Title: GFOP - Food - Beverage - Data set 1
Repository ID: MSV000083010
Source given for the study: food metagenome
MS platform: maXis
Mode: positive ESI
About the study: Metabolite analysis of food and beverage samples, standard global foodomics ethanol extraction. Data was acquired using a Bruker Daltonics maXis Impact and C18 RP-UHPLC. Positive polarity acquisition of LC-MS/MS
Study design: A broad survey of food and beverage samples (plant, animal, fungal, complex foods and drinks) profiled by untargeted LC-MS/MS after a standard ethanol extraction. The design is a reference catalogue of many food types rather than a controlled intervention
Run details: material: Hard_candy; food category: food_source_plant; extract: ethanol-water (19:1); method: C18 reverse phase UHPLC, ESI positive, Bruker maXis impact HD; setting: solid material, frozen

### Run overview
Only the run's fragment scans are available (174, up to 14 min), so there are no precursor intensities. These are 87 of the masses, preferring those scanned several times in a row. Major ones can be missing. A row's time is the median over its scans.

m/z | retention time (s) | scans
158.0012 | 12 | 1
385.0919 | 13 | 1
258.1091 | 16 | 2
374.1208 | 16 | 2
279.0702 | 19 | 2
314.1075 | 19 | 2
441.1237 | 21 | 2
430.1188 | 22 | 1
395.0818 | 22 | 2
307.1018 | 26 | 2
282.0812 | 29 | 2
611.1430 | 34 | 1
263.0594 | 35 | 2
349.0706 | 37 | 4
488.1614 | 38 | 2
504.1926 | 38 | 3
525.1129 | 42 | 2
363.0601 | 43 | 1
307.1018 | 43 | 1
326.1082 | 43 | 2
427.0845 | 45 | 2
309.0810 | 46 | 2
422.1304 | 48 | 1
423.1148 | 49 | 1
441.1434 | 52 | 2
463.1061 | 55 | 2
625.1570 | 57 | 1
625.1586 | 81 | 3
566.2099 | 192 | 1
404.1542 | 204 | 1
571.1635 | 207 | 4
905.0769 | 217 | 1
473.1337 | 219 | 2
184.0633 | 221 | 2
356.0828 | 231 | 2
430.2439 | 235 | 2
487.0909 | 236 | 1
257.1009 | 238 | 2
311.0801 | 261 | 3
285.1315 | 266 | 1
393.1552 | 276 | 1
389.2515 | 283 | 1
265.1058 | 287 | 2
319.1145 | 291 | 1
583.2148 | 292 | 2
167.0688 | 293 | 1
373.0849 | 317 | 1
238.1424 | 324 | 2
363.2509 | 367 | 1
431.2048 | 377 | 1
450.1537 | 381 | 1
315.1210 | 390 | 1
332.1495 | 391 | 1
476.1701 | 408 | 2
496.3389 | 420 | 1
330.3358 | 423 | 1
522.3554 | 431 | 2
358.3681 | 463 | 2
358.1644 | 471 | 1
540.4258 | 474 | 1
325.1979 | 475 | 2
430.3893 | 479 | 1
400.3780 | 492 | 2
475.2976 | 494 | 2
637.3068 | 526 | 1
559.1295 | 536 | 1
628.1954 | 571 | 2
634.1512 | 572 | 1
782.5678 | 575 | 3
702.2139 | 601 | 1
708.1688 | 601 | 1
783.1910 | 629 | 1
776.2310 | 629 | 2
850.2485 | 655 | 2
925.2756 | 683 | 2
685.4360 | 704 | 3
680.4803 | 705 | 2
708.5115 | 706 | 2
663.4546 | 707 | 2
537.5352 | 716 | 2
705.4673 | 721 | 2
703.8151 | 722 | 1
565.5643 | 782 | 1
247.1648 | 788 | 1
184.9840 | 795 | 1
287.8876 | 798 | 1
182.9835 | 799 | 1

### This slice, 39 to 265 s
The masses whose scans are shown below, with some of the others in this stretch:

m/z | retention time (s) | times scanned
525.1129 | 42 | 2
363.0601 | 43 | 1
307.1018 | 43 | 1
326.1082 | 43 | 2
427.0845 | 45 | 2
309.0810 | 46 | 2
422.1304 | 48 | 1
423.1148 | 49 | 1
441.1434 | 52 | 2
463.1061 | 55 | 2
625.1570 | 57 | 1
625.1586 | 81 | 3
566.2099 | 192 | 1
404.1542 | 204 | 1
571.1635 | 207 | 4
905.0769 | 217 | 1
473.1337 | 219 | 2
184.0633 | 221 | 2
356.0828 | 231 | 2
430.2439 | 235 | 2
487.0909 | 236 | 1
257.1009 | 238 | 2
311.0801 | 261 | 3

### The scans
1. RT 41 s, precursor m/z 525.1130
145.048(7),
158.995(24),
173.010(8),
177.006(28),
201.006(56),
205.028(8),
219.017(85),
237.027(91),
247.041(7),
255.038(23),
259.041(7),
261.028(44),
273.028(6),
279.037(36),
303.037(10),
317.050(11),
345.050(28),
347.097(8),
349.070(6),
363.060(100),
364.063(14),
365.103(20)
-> Precursor loses C6H10O5 to 363.060, C6H12O6 to 345.050, C12H20O10 to 201.006.

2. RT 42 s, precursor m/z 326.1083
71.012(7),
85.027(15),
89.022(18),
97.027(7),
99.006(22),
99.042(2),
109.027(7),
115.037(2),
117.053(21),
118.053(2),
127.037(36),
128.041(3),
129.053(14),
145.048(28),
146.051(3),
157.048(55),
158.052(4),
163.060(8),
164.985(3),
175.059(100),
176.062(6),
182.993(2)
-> Best ion formula, uncertain: C11H20NO10+. This spectrum alone may not be enough to confirm it.

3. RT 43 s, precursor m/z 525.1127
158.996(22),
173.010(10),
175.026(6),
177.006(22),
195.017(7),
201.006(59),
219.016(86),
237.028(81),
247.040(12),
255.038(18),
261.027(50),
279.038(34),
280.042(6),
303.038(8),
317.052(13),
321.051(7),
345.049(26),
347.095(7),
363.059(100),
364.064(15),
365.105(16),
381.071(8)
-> Precursor loses C6H10O5 to 363.059, C6H12O6 to 345.049, C12H20O10 to 201.006.

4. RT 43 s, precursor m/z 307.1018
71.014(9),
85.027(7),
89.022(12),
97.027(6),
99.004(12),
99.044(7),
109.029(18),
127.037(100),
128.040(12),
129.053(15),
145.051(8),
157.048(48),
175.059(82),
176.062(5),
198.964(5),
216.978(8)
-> Best ion formula, uncertain: C12H19O9+. This scan alone may not settle the call. Much of the strong signal is not assigned to this ion.

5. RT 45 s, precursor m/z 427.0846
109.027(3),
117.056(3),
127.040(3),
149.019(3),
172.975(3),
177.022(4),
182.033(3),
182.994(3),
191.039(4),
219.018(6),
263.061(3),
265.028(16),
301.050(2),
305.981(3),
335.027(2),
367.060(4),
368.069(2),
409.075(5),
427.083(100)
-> Precursor loses H2O to 409.075. Small ions: 127.040 C6H7O3+.

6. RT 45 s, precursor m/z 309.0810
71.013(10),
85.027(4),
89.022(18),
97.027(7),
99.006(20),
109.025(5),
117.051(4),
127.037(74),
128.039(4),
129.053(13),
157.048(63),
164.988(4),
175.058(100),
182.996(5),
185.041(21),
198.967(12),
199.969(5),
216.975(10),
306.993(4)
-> Tentative formulas, best first: C10H14N4NaO6+ 0.08. Small ions: 71.013 C3H3O2+.

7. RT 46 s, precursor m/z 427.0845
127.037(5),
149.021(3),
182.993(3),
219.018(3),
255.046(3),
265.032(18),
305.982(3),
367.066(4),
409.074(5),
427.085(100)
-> Precursor loses H2O to 409.074, C6H10O5 to 265.032.

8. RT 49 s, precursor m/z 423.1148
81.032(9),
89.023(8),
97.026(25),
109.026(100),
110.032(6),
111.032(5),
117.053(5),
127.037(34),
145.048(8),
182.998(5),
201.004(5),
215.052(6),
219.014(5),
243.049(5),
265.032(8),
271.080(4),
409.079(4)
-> Tentative formulas, best first: C17H19N4O9+ 0.25. Small ions: 89.023 C3H5O3+.

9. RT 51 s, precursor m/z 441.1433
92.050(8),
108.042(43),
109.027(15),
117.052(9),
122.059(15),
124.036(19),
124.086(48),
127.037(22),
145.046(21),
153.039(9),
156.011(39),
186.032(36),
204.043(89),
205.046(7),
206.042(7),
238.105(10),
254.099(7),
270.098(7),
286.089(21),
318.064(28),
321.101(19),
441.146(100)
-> Likely Cc1cc(C)nc(NS(=O)(=O)c2ccc(NC3OC(CO)C(O)C(O)C3O)cc2)n1 (C18H24N4O7S, [M+H]+). Estimated probability 0.73. Likely class: Benzene and substituted derivatives.
Peak assignments:
441.146 = C18H25N4O7S+ precursor
318.064 = C12H16NO7S+ (loss of C6H9N3)
286.089 = C16H16NO2S+ (loss of C2H9N3O5)
270.098 = C12H16NO6+ (loss of C6H9N3OS)
206.042 = C5H8N3O6+
186.032 = C6H8N3O2S+
156.011 = C6H6NO2S+
153.039 = C4H9O6+
127.037 = C4H5N3O2+•
122.059 = C5H6N4+•
109.027 = C4H3N3O+•
92.050 = C6H6N+
Candidates for C18H24N4O7S [M+H]+, with the chance of each:
Cc1cc(C)nc(NS(=O)(=O)c2ccc(NC3OC(CO)C(O)C(O)C3O)cc2)n1: 0.73
something else: 0.27

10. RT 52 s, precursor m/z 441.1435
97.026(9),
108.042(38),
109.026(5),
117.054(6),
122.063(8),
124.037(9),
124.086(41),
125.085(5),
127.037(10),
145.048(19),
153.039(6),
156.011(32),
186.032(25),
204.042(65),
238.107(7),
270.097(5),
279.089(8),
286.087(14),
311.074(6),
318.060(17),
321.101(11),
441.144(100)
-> Likely Cc1cc(C)nc(NS(=O)(=O)c2ccc(NC3OC(CO)C(O)C(O)C3O)cc2)n1 (C18H24N4O7S, [M+H]+). Estimated probability 0.74.
Peak assignments:
441.144 = C18H25N4O7S+ precursor
318.060 = C15H12NO7+
270.097 = C12H16NO6+ (loss of C6H9N3OS)
238.107 = C12H16NO4+
186.032 = C6H8N3O2S+
156.011 = C6H6NO2S+
153.039 = C4H9O6+
127.037 = C4H5N3O2+•
122.063 = C4H12NOS+
Candidates for C18H24N4O7S [M+H]+, with the chance of each:
Cc1cc(C)nc(NS(=O)(=O)c2ccc(NC3OC(CO)C(O)C(O)C3O)cc2)n1: 0.74
something else: 0.26

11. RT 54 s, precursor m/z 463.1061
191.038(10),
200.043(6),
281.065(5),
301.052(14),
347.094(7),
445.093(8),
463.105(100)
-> Best ion formula, uncertain: C16H24NaO14+. Another ion of the same compound would help confirm this. Estimated probability 0.68.
Peak assignments:
463.105 = C16H24NaO14+ precursor
445.093 = C16H22NaO13+ (loss of H2O)
347.094 = C12H20NaO10+ (loss of C4H4O4)
301.052 = C10H14NaO9+ (loss of C6H10O5)

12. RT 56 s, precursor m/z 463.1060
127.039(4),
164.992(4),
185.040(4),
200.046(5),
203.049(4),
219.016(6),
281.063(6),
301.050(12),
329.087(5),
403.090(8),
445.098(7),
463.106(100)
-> Best ion formula, uncertain: C16H24NaO14+. Another ion of the same compound would help confirm this.

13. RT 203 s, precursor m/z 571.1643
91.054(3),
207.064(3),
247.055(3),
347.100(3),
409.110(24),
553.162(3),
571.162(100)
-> Tentatively Sibiricose A1, COc1cc(C=CC(=O)OCC2OC(OC3(CO)OC(CO)C(O)C3O)C(O)C(O)C2O)cc(OC)c1O or a related isomer (C23H32O15, [M+Na]+). Estimated probability 0.61.
Peak assignments:
571.162 = C23H32NaO15+ precursor
409.110 = C17H22NaO10+ (loss of C6H10O5)
207.064 = C11H11O4+
91.054 = C7H7+
Candidates for C23H32O15 [M+Na]+, with the chance of each:
Sibiricose A1, COc1cc(C=CC(=O)OCC2OC(OC3(CO)OC(CO)C(O)C3O)C(O)C(O)C2O)cc(OC)c1O: 0.43
COc1cc(C=CC(=O)OCC2OC(OC3(CO)OC(CO)C(O)C3O)C(O)C(O)C2O)cc(O)c1OC (in silico): 0.03
something else: 0.54

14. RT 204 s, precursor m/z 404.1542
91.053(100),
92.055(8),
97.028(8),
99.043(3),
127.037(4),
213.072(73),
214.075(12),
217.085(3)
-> Best ion formula, uncertain: C17H26NO10+. This scan alone may not settle the call.

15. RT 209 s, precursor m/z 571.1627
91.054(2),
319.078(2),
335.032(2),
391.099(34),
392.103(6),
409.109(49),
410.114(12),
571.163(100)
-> Likely Sibiricose A6, COc1cc(C=CC(=O)OC2C(O)C(CO)OC2(CO)OC2OC(CO)C(O)C(O)C2O)cc(OC)c1O or a close isomer (C23H32O15, [M+Na]+). Estimated probability 0.87.
Peak assignments:
571.163 = C23H32NaO15+ precursor
409.109 = C17H22NaO10+ (loss of C6H10O5)
391.099 = C17H20NaO9+ (loss of C6H12O6)
91.054 = C7H7+

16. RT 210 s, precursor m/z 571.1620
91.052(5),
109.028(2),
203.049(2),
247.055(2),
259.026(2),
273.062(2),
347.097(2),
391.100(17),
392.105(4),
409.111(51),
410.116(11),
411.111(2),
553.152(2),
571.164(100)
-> Ion C23H32NaO15+, likely [M+Na]+ of C23H32O15; structure open. Estimated probability 0.95.
Peak assignments:
571.164 = C23H32NaO15+ precursor
553.152 = C23H30NaO14+ (loss of H2O)
409.111 = C17H22NaO10+ (loss of C6H10O5)
391.100 = C17H20NaO9+ (loss of C6H12O6)
Candidates for C23H32O15 [M+Na]+, with the chance of each:
Sibiricose A6, COc1cc(C=CC(=O)OC2C(O)C(CO)OC2(CO)OC2OC(CO)C(O)C(O)C2O)cc(OC)c1O: 0.13
Sibiricose A1, COc1cc(C=CC(=O)OCC2OC(OC3(CO)OC(CO)C(O)C3O)C(O)C(O)C2O)cc(OC)c1O: 0.04
something else: 0.83

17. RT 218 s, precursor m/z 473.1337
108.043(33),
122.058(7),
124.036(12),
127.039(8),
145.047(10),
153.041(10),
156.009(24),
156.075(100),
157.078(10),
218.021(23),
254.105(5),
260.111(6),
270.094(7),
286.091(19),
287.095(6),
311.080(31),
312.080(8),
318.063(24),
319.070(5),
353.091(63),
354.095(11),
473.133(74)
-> Ion C18H25N4O9S+, likely [M+H]+ of C18H24N4O9S; structure open. Estimated probability 0.98.
Peak assignments:
473.133 = C18H25N4O9S+ precursor
319.070 = C10H15N4O6S+ (loss of C8H10O3)
318.063 = C12H16NO7S+ (loss of C6H9N3O2)
312.080 = C16H14N3O2S+
311.080 = C12H15N4O4S+ (loss of C6H10O5)
260.111 = C15H18NOS+
153.041 = C5H5N4O2+
127.039 = C6H7O3+
Candidates for C18H24N4O9S [M+H]+, with the chance of each:
COc1cc(NS(=O)(=O)c2ccc(NC3OC(CO)C(O)C(O)C3O)cc2)nc(OC)n1 (in silico): 0.18
something else: 0.82

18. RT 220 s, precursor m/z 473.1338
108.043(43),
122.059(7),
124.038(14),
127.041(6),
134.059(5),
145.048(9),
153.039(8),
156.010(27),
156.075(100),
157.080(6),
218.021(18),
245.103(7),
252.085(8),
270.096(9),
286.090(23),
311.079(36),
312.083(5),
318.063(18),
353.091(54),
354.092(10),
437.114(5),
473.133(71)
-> Ion C18H25N4O9S+, likely [M+H]+ of C18H24N4O9S; structure open. Estimated probability 0.99.
Peak assignments:
473.133 = C18H25N4O9S+ precursor
437.114 = C18H21N4O7S+ (loss of 2 H2O)
153.039 = C4H9O6+
124.038 = C4H4N4O+•
122.059 = C7H8NO+
Candidates for C18H24N4O9S [M+H]+, with the chance of each:
COc1cc(NS(=O)(=O)c2ccc(NC3OC(CO)C(O)C(O)C3O)cc2)nc(OC)n1 (in silico): 0.18
something else: 0.82

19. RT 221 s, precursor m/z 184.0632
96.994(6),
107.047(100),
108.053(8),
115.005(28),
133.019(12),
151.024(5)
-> Reads as metal adduct ion. Estimated probability 0.69.

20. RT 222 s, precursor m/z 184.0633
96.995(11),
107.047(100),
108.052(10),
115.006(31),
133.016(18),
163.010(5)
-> Reads as metal adduct ion. Estimated probability 0.69.

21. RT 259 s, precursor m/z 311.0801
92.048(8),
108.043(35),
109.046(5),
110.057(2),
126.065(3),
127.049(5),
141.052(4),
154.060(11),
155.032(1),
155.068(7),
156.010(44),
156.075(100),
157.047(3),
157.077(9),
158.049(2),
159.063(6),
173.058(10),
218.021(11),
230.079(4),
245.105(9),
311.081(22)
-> Likely Sulfadimethoxine, COc1cc(NS(=O)(=O)c2ccc(N)cc2)nc(OC)n1 (C12H14N4O4S, [M+H]+).

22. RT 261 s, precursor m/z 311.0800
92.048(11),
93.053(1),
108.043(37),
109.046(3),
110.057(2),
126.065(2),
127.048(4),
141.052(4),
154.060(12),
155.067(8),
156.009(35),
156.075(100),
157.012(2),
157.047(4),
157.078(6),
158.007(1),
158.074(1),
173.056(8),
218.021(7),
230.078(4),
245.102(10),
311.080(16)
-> Best ion formula, uncertain: C12H15N4O4S+. This scan alone may not settle the call.

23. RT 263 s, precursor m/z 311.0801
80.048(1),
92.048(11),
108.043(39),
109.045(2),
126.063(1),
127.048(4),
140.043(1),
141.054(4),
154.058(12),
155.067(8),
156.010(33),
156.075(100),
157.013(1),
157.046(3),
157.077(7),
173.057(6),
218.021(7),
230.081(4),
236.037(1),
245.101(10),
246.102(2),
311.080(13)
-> Best ion formula, uncertain: C12H15N4O4S+. This scan alone may not settle the call. Much of the strong signal is not assigned to this ion.

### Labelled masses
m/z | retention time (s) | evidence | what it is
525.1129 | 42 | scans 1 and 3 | not assigned
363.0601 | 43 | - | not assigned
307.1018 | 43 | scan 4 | tentatively C12H19O9+ (the spectrum may be mixed)
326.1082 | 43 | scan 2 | tentatively C11H20NO10+
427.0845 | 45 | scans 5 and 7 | not assigned
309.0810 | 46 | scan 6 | not assigned
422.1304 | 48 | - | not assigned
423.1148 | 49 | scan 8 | not assigned
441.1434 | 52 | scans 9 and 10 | likely Cc1cc(C)nc(NS(=O)(=O)c2ccc(NC3OC(CO)C(O)C(O)C3O)cc2)n1, C18H24N4O7S [M+H]+
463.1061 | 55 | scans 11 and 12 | tentatively C16H24NaO14+
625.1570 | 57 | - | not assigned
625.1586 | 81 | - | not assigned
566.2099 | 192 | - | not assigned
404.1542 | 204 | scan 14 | tentatively C17H26NO10+
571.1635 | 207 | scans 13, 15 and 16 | likely Sibiricose A6 or an isomer, C23H32O15 [M+Na]+
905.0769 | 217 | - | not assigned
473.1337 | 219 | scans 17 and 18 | probably C18H24N4O9S [M+H]+
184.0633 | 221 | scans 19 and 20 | probably a metal adduct ion
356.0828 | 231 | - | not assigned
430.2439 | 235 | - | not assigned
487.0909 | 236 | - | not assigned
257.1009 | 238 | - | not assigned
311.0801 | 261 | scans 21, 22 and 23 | likely Sulfadimethoxine, C12H14N4O4S [M+H]+, often an added standard